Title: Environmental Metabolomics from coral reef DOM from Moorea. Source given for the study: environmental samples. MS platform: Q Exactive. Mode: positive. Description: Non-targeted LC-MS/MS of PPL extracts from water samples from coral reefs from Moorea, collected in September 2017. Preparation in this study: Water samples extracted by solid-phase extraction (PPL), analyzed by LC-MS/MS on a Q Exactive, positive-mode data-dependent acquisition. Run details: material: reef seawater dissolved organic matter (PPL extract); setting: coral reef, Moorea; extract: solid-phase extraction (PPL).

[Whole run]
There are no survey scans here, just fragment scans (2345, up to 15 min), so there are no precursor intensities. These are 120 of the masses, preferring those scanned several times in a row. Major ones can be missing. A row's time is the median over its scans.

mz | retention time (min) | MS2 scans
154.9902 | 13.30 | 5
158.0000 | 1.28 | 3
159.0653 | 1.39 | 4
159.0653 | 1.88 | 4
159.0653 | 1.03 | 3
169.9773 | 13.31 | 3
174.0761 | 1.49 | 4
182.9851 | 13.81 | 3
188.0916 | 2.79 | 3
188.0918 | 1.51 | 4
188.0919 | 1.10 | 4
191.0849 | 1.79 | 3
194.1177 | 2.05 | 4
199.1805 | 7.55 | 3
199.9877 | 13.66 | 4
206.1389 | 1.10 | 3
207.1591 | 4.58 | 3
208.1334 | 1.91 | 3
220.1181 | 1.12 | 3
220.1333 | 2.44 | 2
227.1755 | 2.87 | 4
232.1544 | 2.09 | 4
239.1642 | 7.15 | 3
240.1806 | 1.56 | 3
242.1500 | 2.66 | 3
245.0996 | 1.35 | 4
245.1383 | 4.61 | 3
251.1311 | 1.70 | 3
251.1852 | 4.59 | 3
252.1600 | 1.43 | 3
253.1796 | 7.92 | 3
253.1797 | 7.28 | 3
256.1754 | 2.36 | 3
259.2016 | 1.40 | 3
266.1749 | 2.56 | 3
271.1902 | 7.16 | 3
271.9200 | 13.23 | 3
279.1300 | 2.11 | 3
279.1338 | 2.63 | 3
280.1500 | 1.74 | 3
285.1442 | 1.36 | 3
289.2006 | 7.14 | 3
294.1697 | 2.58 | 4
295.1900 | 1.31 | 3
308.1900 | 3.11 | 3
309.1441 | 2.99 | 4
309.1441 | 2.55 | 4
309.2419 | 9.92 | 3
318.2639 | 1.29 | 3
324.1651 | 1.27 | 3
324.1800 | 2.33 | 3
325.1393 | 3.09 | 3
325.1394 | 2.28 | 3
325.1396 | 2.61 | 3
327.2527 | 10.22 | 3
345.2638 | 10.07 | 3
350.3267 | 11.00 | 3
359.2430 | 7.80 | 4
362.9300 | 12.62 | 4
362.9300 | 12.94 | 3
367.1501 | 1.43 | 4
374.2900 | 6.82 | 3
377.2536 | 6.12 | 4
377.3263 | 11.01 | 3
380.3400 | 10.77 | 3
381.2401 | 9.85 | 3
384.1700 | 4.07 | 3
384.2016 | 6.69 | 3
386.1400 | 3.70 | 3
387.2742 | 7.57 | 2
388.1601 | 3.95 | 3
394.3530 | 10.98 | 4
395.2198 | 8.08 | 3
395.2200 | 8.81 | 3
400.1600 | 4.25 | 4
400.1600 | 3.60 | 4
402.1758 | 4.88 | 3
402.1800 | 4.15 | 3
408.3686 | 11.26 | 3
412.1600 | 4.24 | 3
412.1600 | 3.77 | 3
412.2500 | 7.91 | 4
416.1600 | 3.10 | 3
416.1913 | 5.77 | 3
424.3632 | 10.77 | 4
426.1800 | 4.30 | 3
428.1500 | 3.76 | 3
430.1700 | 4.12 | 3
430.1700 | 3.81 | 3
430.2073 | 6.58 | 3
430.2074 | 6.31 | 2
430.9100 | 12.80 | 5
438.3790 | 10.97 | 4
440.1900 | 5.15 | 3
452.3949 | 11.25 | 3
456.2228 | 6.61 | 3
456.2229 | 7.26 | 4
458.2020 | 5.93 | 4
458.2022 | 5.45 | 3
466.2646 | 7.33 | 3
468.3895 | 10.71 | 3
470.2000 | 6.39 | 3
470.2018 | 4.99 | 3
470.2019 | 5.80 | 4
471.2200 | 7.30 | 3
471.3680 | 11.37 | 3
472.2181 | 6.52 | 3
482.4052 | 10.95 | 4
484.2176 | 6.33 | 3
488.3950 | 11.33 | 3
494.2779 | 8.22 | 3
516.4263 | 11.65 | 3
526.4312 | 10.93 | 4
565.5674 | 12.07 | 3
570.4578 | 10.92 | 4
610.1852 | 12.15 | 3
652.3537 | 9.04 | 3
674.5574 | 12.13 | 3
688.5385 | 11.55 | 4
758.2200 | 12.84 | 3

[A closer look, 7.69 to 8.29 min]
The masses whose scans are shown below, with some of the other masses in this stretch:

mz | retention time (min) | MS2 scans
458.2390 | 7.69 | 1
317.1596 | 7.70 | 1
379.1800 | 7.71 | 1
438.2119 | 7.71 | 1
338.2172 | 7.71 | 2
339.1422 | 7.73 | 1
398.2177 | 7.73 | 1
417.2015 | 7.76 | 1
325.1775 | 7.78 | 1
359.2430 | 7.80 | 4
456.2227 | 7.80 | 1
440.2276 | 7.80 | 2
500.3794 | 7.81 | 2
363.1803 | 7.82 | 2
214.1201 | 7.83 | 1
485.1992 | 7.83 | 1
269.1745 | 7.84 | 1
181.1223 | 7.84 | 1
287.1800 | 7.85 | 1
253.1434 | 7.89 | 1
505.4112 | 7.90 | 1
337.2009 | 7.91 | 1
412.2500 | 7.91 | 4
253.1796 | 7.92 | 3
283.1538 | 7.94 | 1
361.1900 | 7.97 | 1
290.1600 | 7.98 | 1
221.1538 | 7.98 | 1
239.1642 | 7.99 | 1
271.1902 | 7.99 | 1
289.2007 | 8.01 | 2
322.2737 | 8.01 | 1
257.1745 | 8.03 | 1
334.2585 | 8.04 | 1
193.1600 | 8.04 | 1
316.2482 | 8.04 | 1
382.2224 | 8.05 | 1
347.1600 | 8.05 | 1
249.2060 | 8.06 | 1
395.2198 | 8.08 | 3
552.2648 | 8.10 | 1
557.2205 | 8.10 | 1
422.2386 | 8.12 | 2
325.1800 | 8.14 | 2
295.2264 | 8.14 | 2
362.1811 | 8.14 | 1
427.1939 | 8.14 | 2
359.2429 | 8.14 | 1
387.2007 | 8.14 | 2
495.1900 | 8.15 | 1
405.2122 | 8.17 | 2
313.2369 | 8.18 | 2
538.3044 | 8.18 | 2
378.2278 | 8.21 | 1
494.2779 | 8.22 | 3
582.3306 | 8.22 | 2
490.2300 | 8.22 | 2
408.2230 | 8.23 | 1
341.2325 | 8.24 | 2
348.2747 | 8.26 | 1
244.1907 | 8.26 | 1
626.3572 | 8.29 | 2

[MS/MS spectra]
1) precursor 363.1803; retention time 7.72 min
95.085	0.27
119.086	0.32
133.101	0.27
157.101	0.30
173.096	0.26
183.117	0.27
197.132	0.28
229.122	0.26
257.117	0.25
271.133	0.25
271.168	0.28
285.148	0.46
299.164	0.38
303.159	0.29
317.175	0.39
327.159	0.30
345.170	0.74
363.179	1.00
Composition C20H27O6+; not identified further. (p = 1.00).
Fragment ions: 95.085 = C7H11+ | 119.086 = C9H11+ | 133.101 = C10H13+ | 157.101 = C12H13+ | 173.096 = C12H13O+ | 183.117 = C14H15+ | 197.132 = C15H17+ | 229.122 = C15H17O2+ | 257.117 = C16H17O3+ | 271.133 = C17H19O3+ (C3H8O3 lost) | 285.148 = C18H21O3+ (C2H6O3 lost) | 299.164 = C19H23O3+ (CH2O2 + H2O lost) | 303.159 = C18H23O4+ (C2H4O2 lost) | 317.175 = C19H25O4+ (CH2O2 lost) | 327.159 = C20H23O4+ (2 H2O lost) | 345.170 = C20H25O5+ (H2O lost) | 363.179 = C20H27O6+ (precursor)

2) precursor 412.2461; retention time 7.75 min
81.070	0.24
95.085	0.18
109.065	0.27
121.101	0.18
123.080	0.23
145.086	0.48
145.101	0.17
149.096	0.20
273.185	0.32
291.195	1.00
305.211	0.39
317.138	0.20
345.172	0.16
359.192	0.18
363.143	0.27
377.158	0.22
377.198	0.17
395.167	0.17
Tentative composition C19H39ClNO6+. A better scan would help confirm this. (p = 0.86).
Fragment ions: 81.070 = C6H9+ | 95.085 = C7H11+ | 109.065 = C7H9O+ | 121.101 = C9H13+ | 123.080 = C8H11O+ | 145.086 = C7H13O3+ | 145.101 = C11H13+ | 149.096 = C10H13O+

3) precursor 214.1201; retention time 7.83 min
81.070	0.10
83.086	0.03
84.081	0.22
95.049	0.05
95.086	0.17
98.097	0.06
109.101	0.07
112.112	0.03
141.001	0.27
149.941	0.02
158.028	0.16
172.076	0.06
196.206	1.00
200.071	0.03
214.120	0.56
Composition C12H17NNaO+; not identified further. Another ion of the same compound would help confirm this.

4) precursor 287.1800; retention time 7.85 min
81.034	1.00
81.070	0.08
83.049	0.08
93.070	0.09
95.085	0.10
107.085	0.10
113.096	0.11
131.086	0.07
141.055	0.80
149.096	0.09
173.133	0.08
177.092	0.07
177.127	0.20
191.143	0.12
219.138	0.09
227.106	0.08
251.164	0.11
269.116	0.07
Fragments with one fitting formula: 131.086 C10H11+, 113.096 C7H13O+, 107.085 C8H11+, 95.085 C7H11+, 93.070 C7H9+, 83.049 C5H7O+, 81.070 C6H9+, 81.034 C5H5O+.

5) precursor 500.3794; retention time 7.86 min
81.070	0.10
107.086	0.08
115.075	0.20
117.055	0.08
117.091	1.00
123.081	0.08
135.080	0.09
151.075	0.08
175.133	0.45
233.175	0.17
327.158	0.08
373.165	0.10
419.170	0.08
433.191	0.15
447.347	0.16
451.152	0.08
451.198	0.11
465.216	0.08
[M+NH4]+ of C24H50O9; probably PPG (8), CC(O)COC(C)COC(C)COC(C)COC(C)COC(C)COC(C)COC(C)CO or a near isomer. (p = 0.79).
Fragment ions: 81.070 = C6H9+ | 107.086 = C8H11+ | 115.075 = C6H11O2+ | 117.055 = C5H9O3+ | 117.091 = C6H13O2+ | 123.081 = C8H11O+ | 135.080 = C9H11O+ | 151.075 = C9H11O2+ | 175.133 = C9H19O3+ | 233.175 = C12H25O4+
Candidates for C24H50O9 [M+NH4]+, with the chance of each: PPG (8), CC(O)COC(C)COC(C)COC(C)COC(C)COC(C)COC(C)COC(C)CO 0.21 | none of these 0.79

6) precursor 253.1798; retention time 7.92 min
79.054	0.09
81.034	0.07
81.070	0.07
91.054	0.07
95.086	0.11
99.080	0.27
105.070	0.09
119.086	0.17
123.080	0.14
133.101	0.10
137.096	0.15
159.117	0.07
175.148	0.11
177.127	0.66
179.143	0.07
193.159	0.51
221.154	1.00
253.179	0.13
Composition C15H25O3+; not identified further. (p = 1.00).
Fragment ions: 79.054 = C6H7+ | 81.034 = C5H5O+ | 81.070 = C6H9+ | 91.054 = C7H7+ | 95.086 = C7H11+ | 99.080 = C6H11O+ | 105.070 = C8H9+ | 119.086 = C9H11+ | 123.080 = C8H11O+ | 133.101 = C10H13+ | 137.096 = C9H13O+ | 159.117 = C12H15+ | 175.148 = C13H19+ (C2H6O3 lost) | 177.127 = C12H17O+ (C3H8O2 lost) | 179.143 = C12H19O+ (C3H6O2 lost) | 193.159 = C13H21O+ (C2H4O2 lost) | 221.154 = C14H21O2+ (CH4O lost) | 253.179 = C15H25O3+ (precursor)

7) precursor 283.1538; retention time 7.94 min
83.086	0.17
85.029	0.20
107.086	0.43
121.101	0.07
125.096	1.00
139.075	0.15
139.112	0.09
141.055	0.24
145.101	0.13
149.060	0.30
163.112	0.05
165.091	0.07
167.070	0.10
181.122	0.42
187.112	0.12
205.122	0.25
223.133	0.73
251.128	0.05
Likely formula C15H22O5 ([M+H]+, ion C15H23O5+). (p = 0.89).
Fragment ions: 83.086 = C6H11+ | 85.029 = C4H5O2+ | 107.086 = C8H11+ | 121.101 = C9H13+ | 125.096 = C8H13O+ | 139.075 = C8H11O2+ | 139.112 = C9H15O+ | 141.055 = C7H9O3+ | 145.101 = C11H13+ | 149.060 = C9H9O2+ | 163.112 = C11H15O+ | 165.091 = C10H13O2+ | 167.070 = C9H11O3+ | 181.122 = C11H17O2+ | 187.112 = C13H15O+ | 205.122 = C13H17O2+ (C2H6O3 lost) | 223.133 = C13H19O3+ (C2H4O2 lost) | 251.128 = C14H19O4+ (CH4O lost)

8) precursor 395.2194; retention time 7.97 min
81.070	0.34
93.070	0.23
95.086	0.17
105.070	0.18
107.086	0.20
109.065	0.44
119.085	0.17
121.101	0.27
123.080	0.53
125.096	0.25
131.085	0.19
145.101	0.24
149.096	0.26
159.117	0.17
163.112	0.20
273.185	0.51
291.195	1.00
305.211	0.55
Tentative composition C19H36ClO6+. Another ion of the same compound would help confirm this. (p = 0.55).
Fragment ions: 81.070 = C6H9+ | 93.070 = C7H9+ | 95.086 = C7H11+ | 105.070 = C8H9+ | 107.086 = C8H11+ | 109.065 = C7H9O+ | 119.085 = C9H11+ | 121.101 = C9H13+ | 123.080 = C8H11O+ | 125.096 = C8H13O+ | 131.085 = C10H11+ | 145.101 = C11H13+ | 149.096 = C10H13O+ | 159.117 = C12H15+ | 163.112 = C11H15O+ | 273.185 = C18H25O2+ | 291.195 = C18H27O3+ | 305.211 = C19H29O3+

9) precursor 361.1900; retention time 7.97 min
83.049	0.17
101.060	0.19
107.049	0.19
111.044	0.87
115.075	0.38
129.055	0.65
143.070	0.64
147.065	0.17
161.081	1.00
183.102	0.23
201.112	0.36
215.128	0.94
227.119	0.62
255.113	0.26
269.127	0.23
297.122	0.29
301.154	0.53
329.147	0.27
Fragments with one fitting formula: 161.081 C7H13O4+, 147.065 C6H11O4+, 143.070 C7H11O3+, 129.055 C6H9O3+, 115.075 C6H11O2+, 111.044 C6H7O2+, 107.049 C7H7O+, 101.060 C5H9O2+, 83.049 C5H7O+.

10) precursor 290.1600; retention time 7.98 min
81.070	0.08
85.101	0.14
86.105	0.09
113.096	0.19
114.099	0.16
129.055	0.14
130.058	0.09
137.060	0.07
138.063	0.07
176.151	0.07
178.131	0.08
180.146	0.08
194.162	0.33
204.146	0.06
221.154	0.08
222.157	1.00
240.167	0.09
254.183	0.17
Composition C13H24NO6+; not identified further. A better scan would help confirm this. Some main peaks are unassigned, so the spectrum may be mixed.

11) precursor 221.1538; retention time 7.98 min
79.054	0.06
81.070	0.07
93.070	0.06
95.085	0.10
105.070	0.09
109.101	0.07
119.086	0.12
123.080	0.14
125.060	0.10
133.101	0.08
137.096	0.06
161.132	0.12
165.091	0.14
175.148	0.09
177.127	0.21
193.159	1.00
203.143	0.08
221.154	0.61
Composition C14H21O2+; not identified further. (p = 1.00).
Fragment ions: 79.054 = C6H7+ | 81.070 = C6H9+ | 93.070 = C7H9+ | 95.085 = C7H11+ | 105.070 = C8H9+ | 109.101 = C8H13+ | 119.086 = C9H11+ | 123.080 = C8H11O+ (C6H10O lost) | 125.060 = C7H9O2+ (C7H12 lost) | 133.101 = C10H13+ (C4H8O2 lost) | 137.096 = C9H13O+ (C5H8O lost) | 161.132 = C12H17+ (C2H4O2 lost) | 165.091 = C10H13O2+ (C4H8 lost) | 175.148 = C13H19+ (CH2O2 lost) | 177.127 = C12H17O+ (C2H4O lost) | 193.159 = C13H21O+ (CO lost) | 203.143 = C14H19O+ (H2O lost) | 221.154 = C14H21O2+ (precursor)

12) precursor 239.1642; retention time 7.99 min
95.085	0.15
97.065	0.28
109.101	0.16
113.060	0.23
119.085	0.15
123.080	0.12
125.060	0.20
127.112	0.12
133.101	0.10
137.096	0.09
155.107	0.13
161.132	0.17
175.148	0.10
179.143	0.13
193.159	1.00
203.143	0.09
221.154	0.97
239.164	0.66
Composition C14H23O3+; not identified further. (p = 1.00).
Fragment ions: 95.085 = C7H11+ | 97.065 = C6H9O+ | 109.101 = C8H13+ | 113.060 = C6H9O2+ | 119.085 = C9H11+ | 123.080 = C8H11O+ | 125.060 = C7H9O2+ | 127.112 = C8H15O+ | 133.101 = C10H13+ | 137.096 = C9H13O+ | 155.107 = C9H15O2+ (C5H8O lost) | 161.132 = C12H17+ (C2H6O3 lost) | 175.148 = C13H19+ (CH2O2 + H2O lost) | 179.143 = C12H19O+ (C2H4O2 lost) | 193.159 = C13H21O+ (CH2O2 lost) | 203.143 = C14H19O+ (2 H2O lost) | 221.154 = C14H21O2+ (H2O lost) | 239.164 = C14H23O3+ (precursor)

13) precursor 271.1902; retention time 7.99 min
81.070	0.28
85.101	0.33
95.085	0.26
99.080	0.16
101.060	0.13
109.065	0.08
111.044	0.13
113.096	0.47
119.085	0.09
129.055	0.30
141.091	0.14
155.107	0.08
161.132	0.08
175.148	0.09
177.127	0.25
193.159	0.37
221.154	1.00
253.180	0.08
Likely formula C15H26O4 ([M+H]+, ion C15H27O4+). (p = 0.86).
Fragment ions: 81.070 = C6H9+ | 85.101 = C6H13+ | 95.085 = C7H11+ | 99.080 = C6H11O+ | 101.060 = C5H9O2+ | 109.065 = C7H9O+ | 111.044 = C6H7O2+ | 113.096 = C7H13O+ | 119.085 = C9H11+ | 129.055 = C6H9O3+ | 141.091 = C8H13O2+ | 155.107 = C9H15O2+ | 161.132 = C12H17+ | 175.148 = C13H19+ | 177.127 = C12H17O+ | 193.159 = C13H21O+ (C2H6O3 lost) | 221.154 = C14H21O2+ | 253.180 = C15H25O3+ (H2O lost)

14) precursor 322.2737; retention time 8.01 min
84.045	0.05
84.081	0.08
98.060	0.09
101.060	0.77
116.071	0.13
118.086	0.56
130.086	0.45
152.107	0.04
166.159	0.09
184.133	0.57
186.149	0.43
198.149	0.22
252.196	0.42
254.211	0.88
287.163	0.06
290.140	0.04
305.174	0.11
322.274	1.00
Likely formula C20H35NO2 ([M+H]+, ion C20H36NO2+). (p = 0.89).
Fragment ions: 84.045 = C4H6NO+ | 84.081 = C5H10N+ | 98.060 = C5H8NO+ | 101.060 = C5H9O2+ | 116.071 = C5H10NO2+ | 118.086 = C5H12NO2+ | 130.086 = C6H12NO2+ | 152.107 = C9H14NO+ | 166.159 = C11H20N+ | 184.133 = C10H18NO2+ | 186.149 = C10H20NO2+ | 198.149 = C11H20NO2+ | 252.196 = C15H26NO2+ (C5H10 lost) | 254.211 = C15H28NO2+ (C5H8 lost) | 322.274 = C20H36NO2+ (precursor)

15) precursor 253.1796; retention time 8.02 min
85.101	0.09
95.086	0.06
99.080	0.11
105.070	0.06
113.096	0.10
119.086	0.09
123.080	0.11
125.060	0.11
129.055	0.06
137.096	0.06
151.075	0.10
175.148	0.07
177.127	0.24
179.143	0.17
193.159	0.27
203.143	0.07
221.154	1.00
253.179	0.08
Elutes with scan 13, and the two masses fit one molecule, C15H26O4, as [M+H]+ there and [M+H-H2O]+ here. The ion is then C15H25O3+.
Fragment ions: 85.101 = C6H13+ | 95.086 = C7H11+ | 105.070 = C8H9+ | 113.096 = C7H13O+ | 119.086 = C9H11+ | 123.080 = C8H11O+ | 137.096 = C9H13O+ | 151.075 = C9H11O2+ | 175.148 = C13H19+ (C2H6O3 lost) | 177.127 = C12H17O+ (C3H8O2 lost) | 179.143 = C12H19O+ (C3H6O2 lost) | 193.159 = C13H21O+ (C2H4O2 lost) | 203.143 = C14H19O+ | 221.154 = C14H21O2+ (CH4O lost) | 253.179 = C15H25O3+ (precursor)

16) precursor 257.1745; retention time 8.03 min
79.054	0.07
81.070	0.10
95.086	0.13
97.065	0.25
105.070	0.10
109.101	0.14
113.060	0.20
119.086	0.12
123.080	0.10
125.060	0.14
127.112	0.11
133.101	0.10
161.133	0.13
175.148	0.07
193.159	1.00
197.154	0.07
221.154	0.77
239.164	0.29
Composition C14H25O4+; not identified further. (p = 1.00).
Fragment ions: 79.054 = C6H7+ | 81.070 = C6H9+ | 95.086 = C7H11+ | 97.065 = C6H9O+ | 105.070 = C8H9+ | 109.101 = C8H13+ | 113.060 = C6H9O2+ | 119.086 = C9H11+ | 123.080 = C8H11O+ | 125.060 = C7H9O2+ | 127.112 = C8H15O+ | 133.101 = C10H13+ | 161.133 = C12H17+ | 175.148 = C13H19+ | 193.159 = C13H21O+ (CH2O2 + H2O lost) | 197.154 = C12H21O2+ (C2H4O2 lost) | 221.154 = C14H21O2+ (2 H2O lost) | 239.164 = C14H23O3+ (H2O lost)

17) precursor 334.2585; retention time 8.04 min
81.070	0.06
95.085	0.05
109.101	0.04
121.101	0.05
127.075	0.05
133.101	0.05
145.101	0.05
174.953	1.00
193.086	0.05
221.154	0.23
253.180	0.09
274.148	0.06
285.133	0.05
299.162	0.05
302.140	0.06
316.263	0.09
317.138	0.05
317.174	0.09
Composition C17H36NO5+; not identified further. A better scan would help confirm this. Some main peaks are unassigned, so the spectrum may be mixed.

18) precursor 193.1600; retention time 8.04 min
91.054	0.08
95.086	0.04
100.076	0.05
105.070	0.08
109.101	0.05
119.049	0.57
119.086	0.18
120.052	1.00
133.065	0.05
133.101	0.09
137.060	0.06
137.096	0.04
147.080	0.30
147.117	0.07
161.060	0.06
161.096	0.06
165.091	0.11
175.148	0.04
Fragments with one fitting formula: 147.117 C11H15+, 133.101 C10H13+, 119.086 C9H11+, 109.101 C8H13+, 105.070 C8H9+, 91.054 C7H7+.

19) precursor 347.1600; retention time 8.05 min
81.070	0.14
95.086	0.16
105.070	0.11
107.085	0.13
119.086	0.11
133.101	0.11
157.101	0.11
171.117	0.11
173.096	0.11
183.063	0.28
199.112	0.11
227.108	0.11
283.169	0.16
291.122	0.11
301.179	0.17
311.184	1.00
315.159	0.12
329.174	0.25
Likely metal adduct ion. (p = 0.51)

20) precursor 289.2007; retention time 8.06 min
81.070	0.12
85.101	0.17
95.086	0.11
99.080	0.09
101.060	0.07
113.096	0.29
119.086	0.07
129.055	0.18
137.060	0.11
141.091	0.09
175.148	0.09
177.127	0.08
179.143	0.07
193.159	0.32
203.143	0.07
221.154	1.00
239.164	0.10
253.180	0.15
Likely formula C15H28O5 ([M+H]+, ion C15H29O5+). (p = 1.00).
Fragment ions: 81.070 = C6H9+ | 85.101 = C6H13+ | 95.086 = C7H11+ | 99.080 = C6H11O+ | 101.060 = C5H9O2+ | 113.096 = C7H13O+ | 119.086 = C9H11+ | 129.055 = C6H9O3+ | 137.060 = C8H9O2+ | 141.091 = C8H13O2+ | 175.148 = C13H19+ | 177.127 = C12H17O+ | 179.143 = C12H19O+ | 193.159 = C13H21O+ | 203.143 = C14H19O+ | 221.154 = C14H21O2+ | 239.164 = C14H23O3+ | 253.180 = C15H25O3+ (2 H2O lost)

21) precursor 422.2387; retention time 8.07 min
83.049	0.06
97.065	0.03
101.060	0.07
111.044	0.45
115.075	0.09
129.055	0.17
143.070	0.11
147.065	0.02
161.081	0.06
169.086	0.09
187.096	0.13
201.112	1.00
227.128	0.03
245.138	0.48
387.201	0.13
Likely formula C19H32O9 ([M+NH4]+, ion C19H36NO9+). (p = 0.98).
Fragment ions: 83.049 = C5H7O+ | 101.060 = C5H9O2+ | 111.044 = C6H7O2+ | 115.075 = C6H11O2+ | 129.055 = C6H9O3+ | 143.070 = C7H11O3+ | 161.081 = C7H13O4+ | 169.086 = C9H13O3+ | 187.096 = C9H15O4+ | 201.112 = C10H17O4+ | 245.138 = C12H21O5+ | 387.201 = C19H31O8+ (H2O + NH3 lost)

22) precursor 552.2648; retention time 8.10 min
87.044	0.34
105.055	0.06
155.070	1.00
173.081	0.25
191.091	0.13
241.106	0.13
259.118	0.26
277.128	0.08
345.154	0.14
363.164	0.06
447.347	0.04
[M+NH4]+ of C24H38O13, probably CC(O)CC(=O)OC(C)CC(=O)OC(C)CC(=O)OC(C)CC(=O)OC(C)CC(=O)OC(C)CC(=O)O. (p = 0.76).
Fragment ions: 87.044 = C4H7O2+ | 105.055 = C4H9O3+ | 155.070 = C8H11O3+ | 173.081 = C8H13O4+ | 191.091 = C8H15O5+ | 241.106 = C12H17O5+ | 259.118 = C12H19O6+ | 277.128 = C12H21O7+ | 345.154 = C16H25O8+ | 363.164 = C16H27O9+
Candidates for C24H38O13 [M+NH4]+, with the chance of each: CC(O)CC(=O)OC(C)CC(=O)OC(C)CC(=O)OC(C)CC(=O)OC(C)CC(=O)OC(C)CC(=O)O 0.76 | none of these 0.24

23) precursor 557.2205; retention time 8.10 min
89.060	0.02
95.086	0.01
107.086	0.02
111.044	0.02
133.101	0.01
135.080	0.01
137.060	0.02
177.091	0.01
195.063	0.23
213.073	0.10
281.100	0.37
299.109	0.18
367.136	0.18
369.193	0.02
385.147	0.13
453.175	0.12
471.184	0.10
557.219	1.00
Elutes with scan 22, and together they fit one molecule, C24H38O13, as [M+NH4]+ there and [M+Na]+ here. [M+Na]+ of C24H38O13, probably CC(O)CC(=O)OC(C)CC(=O)OC(C)CC(=O)OC(C)CC(=O)OC(C)CC(=O)OC(C)CC(=O)O. (p = 0.78).
Fragment ions: 89.060 = C4H9O2+ | 107.086 = C8H11+ | 111.044 = C6H7O2+ | 137.060 = C8H9O2+ | 195.063 = C8H12NaO4+ | 213.073 = C8H14NaO5+ | 281.100 = C12H18NaO6+ | 299.109 = C12H20NaO7+ | 367.136 = C16H24NaO8+ | 385.147 = C16H26NaO9+ | 471.184 = C20H32NaO11+ (C4H6O2 lost) | 557.219 = C24H38NaO13+ (precursor)
Candidates for C24H38O13 [M+Na]+, with the chance of each: CC(O)CC(=O)OC(C)CC(=O)OC(C)CC(=O)OC(C)CC(=O)OC(C)CC(=O)OC(C)CC(=O)O 0.78 | none of these 0.22

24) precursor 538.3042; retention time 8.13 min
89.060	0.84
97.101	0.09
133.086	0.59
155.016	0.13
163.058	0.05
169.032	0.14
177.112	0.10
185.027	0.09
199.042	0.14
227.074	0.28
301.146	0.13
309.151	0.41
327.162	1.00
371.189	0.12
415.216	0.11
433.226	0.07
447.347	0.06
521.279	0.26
Fragments with one fitting formula: 133.086 C6H13O3+, 97.101 C7H13+, 89.060 C4H9O2+. Possible markers: 133.086 (polyethylene glycol unit), 89.060 (polyethylene glycol unit).

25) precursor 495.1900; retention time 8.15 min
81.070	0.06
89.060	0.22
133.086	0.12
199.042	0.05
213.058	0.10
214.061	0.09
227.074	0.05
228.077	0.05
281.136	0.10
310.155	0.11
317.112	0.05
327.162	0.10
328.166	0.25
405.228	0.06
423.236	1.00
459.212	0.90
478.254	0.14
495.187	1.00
Fragments with one fitting formula: 133.086 C6H13O3+, 89.060 C4H9O2+, 81.070 C6H9+. Possible markers: 89.060 (polyethylene glycol unit).

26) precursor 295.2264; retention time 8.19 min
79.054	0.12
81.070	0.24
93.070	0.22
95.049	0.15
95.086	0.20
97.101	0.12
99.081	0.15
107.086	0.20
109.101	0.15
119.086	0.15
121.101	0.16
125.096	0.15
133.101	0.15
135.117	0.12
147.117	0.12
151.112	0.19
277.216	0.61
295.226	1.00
Composition C18H31O3+; not identified further. (p = 1.00).
Fragment ions: 79.054 = C6H7+ | 81.070 = C6H9+ | 93.070 = C7H9+ | 95.049 = C6H7O+ | 95.086 = C7H11+ | 97.101 = C7H13+ | 99.081 = C6H11O+ | 107.086 = C8H11+ | 109.101 = C8H13+ | 119.086 = C9H11+ | 121.101 = C9H13+ | 125.096 = C8H13O+ | 133.101 = C10H13+ | 135.117 = C10H15+ | 147.117 = C11H15+ | 151.112 = C10H15O+ | 277.216 = C18H29O2+ (H2O lost) | 295.226 = C18H31O3+ (precursor)

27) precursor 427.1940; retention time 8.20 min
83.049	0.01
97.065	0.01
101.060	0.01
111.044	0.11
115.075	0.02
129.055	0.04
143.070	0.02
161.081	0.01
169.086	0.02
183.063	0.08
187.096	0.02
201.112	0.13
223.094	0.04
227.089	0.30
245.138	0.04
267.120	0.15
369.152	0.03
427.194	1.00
Elutes with scan 21, and the two masses fit one molecule, C19H32O9, as [M+NH4]+ there and [M+Na]+ here. That would make the ion C19H32NaO9+.
Fragment ions: 83.049 = C5H7O+ | 101.060 = C5H9O2+ | 111.044 = C6H7O2+ | 115.075 = C6H11O2+ | 129.055 = C6H9O3+ | 143.070 = C7H11O3+ | 169.086 = C9H13O3+ | 183.063 = C7H12NaO4+ | 187.096 = C9H15O4+ | 201.112 = C10H17O4+ | 223.094 = C10H16NaO4+ | 227.089 = C9H16NaO5+ | 245.138 = C12H21O5+ | 267.120 = C12H20NaO5+ | 369.152 = C16H26NaO8+ (C3H6O lost) | 427.194 = C19H32NaO9+ (precursor)

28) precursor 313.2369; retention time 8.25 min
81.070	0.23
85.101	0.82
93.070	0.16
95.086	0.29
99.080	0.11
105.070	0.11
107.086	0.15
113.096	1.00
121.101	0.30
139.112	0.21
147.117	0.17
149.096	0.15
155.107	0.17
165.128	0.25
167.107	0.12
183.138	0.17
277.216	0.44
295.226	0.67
Composition C18H33O4+; not identified further. (p = 0.99).
Fragment ions: 81.070 = C6H9+ | 85.101 = C6H13+ | 93.070 = C7H9+ | 95.086 = C7H11+ | 99.080 = C6H11O+ | 105.070 = C8H9+ | 107.086 = C8H11+ | 113.096 = C7H13O+ | 121.101 = C9H13+ | 139.112 = C9H15O+ | 147.117 = C11H15+ | 149.096 = C10H13O+ | 155.107 = C9H15O2+ | 165.128 = C11H17O+ | 167.107 = C10H15O2+ | 183.138 = C11H19O2+ | 277.216 = C18H29O2+ (2 H2O lost) | 295.226 = C18H31O3+ (H2O lost)

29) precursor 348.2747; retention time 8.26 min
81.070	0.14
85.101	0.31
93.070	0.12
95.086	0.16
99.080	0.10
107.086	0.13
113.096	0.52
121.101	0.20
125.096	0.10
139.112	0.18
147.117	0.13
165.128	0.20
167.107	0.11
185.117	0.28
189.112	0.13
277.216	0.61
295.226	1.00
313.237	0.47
A weak lead: FA 18:1;O3, C18H34O5, [M+NH4]+. (p = 0.58).
Fragment ions: 81.070 = C6H9+ | 85.101 = C6H13+ | 93.070 = C7H9+ | 95.086 = C7H11+ | 99.080 = C6H11O+ | 107.086 = C8H11+ | 113.096 = C7H13O+ | 121.101 = C9H13+ | 125.096 = C8H13O+ | 139.112 = C9H15O+ | 147.117 = C11H15+ | 165.128 = C11H17O+ | 167.107 = C10H15O2+ | 185.117 = C10H17O3+ | 189.112 = C9H17O4+ | 277.216 = C18H29O2+ | 295.226 = C18H31O3+ (2 H2O + NH3 lost) | 313.237 = C18H33O4+ (H2O + NH3 lost)

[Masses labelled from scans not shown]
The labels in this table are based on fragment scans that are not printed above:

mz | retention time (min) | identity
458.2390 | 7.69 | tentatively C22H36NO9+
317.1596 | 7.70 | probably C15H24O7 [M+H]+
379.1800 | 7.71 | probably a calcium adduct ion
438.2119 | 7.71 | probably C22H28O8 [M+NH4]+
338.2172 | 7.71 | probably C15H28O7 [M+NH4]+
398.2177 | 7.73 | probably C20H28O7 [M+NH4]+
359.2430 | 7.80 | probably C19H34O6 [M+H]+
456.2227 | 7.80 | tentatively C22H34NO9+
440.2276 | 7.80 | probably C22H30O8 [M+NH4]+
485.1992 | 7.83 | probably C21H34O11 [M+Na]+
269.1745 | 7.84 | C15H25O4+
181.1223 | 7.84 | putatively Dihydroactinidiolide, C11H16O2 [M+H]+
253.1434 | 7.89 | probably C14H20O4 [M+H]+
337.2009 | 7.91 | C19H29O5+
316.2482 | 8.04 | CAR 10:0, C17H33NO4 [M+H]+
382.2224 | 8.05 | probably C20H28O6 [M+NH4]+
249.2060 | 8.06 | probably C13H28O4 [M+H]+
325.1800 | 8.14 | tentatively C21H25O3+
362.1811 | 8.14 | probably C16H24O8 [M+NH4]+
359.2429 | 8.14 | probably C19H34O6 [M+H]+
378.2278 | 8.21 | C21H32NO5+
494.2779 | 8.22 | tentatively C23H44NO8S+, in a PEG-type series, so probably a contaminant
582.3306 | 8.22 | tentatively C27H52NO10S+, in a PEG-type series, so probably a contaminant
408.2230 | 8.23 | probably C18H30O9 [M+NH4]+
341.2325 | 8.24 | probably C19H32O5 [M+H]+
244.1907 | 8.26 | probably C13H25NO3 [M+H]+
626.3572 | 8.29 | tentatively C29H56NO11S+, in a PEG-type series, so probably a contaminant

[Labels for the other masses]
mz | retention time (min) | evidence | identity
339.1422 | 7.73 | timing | probably [M+Na]+ of the molecule that gives 317.1596 (C15H24O7)
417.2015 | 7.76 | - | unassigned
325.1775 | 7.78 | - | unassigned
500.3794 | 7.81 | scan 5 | likely PPG (8) or an isomer, C24H50O9 [M+NH4]+, usually a lab contaminant
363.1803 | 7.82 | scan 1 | C20H27O6+
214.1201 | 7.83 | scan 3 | probably C12H17NNaO+
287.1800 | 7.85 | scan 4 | unassigned
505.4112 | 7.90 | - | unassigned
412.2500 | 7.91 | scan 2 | tentatively C19H39ClNO6+
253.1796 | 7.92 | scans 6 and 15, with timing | probably [M+H-2H2O]+ of the molecule that gives 289.2007 (C15H28O5)
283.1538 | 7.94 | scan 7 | probably C15H22O5 [M+H]+
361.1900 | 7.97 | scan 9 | unassigned
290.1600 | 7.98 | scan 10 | probably C13H24NO6+ (the spectrum may be mixed)
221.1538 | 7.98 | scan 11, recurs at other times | C14H21O2+ (perhaps background, or a peak's tail)
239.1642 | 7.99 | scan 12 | C14H23O3+
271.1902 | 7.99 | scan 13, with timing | probably [M+H-H2O]+ of the molecule that gives 289.2007 (C15H28O5)
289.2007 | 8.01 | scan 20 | probably C15H28O5 [M+H]+
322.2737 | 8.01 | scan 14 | probably C20H35NO2 [M+H]+
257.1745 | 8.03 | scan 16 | C14H25O4+
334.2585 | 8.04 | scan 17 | probably C17H36NO5+ (the spectrum may be mixed)
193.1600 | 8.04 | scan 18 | unassigned
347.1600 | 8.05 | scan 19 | probably a metal adduct ion
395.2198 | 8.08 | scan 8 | tentatively C19H36ClO6+
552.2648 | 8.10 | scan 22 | likely CC(O)CC(=O)OC(C)CC(=O)OC(C)CC(=O)OC(C)CC(=O)OC(C)CC(=O)OC(C)CC(=O)O, C24H38O13 [M+NH4]+, usually a lab contaminant
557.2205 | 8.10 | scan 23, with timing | probably [M+Na]+ of the molecule that gives 552.2648 (C24H38O13), usually a lab contaminant
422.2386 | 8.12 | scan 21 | probably C19H32O9 [M+NH4]+
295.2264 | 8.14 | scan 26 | C18H31O3+
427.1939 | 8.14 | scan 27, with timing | probably [M+Na]+ of the molecule that gives 422.2386 (C19H32O9)
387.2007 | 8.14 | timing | probably [M+H-H2O]+ of the molecule that gives 422.2386 (C19H32O9)
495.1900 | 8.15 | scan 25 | unassigned
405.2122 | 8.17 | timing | probably [M+H]+ of the molecule that gives 422.2386 (C19H32O9)
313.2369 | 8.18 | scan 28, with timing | probably [M+H-H2O]+ of the molecule that gives 348.2747 (tentatively FA 18:1;O3)
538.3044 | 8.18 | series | probably a PEG-type polymer or detergent, in a series 44.026 Da apart in neutral mass
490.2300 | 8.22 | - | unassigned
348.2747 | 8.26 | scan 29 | tentatively FA 18:1;O3, C18H34O5 [M+NH4]+

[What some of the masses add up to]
- At 7.70 min, 2 masses probably come from one molecule, C15H24O7: 317.1596 [M+H]+ and 339.1422 [M+Na]+.
- At 8.01 min, 3 masses probably come from one molecule, C15H28O5: 289.2007 [M+H]+, 271.1902 [M+H-H2O]+ and 253.1796 [M+H-2H2O]+.
- At 8.10 min, 2 masses probably come from one molecule, likely CC(O)CC(=O)OC(C)CC(=O)OC(C)CC(=O)OC(C)CC(=O)OC(C)CC(=O)OC(C)CC(=O)O (C24H38O13), usually a lab contaminant: 552.2648 [M+NH4]+ and 557.2205 [M+Na]+.
- At 8.12 min, 4 masses probably come from one molecule, C19H32O9: 422.2386 [M+NH4]+, 405.2122 [M+H]+, 427.1939 [M+Na]+ and 387.2007 [M+H-H2O]+.
- At 8.26 min, 2 masses probably come from one molecule, tentatively FA 18:1;O3 (C18H34O5): 348.2747 [M+NH4]+ and 313.2369 [M+H-H2O]+.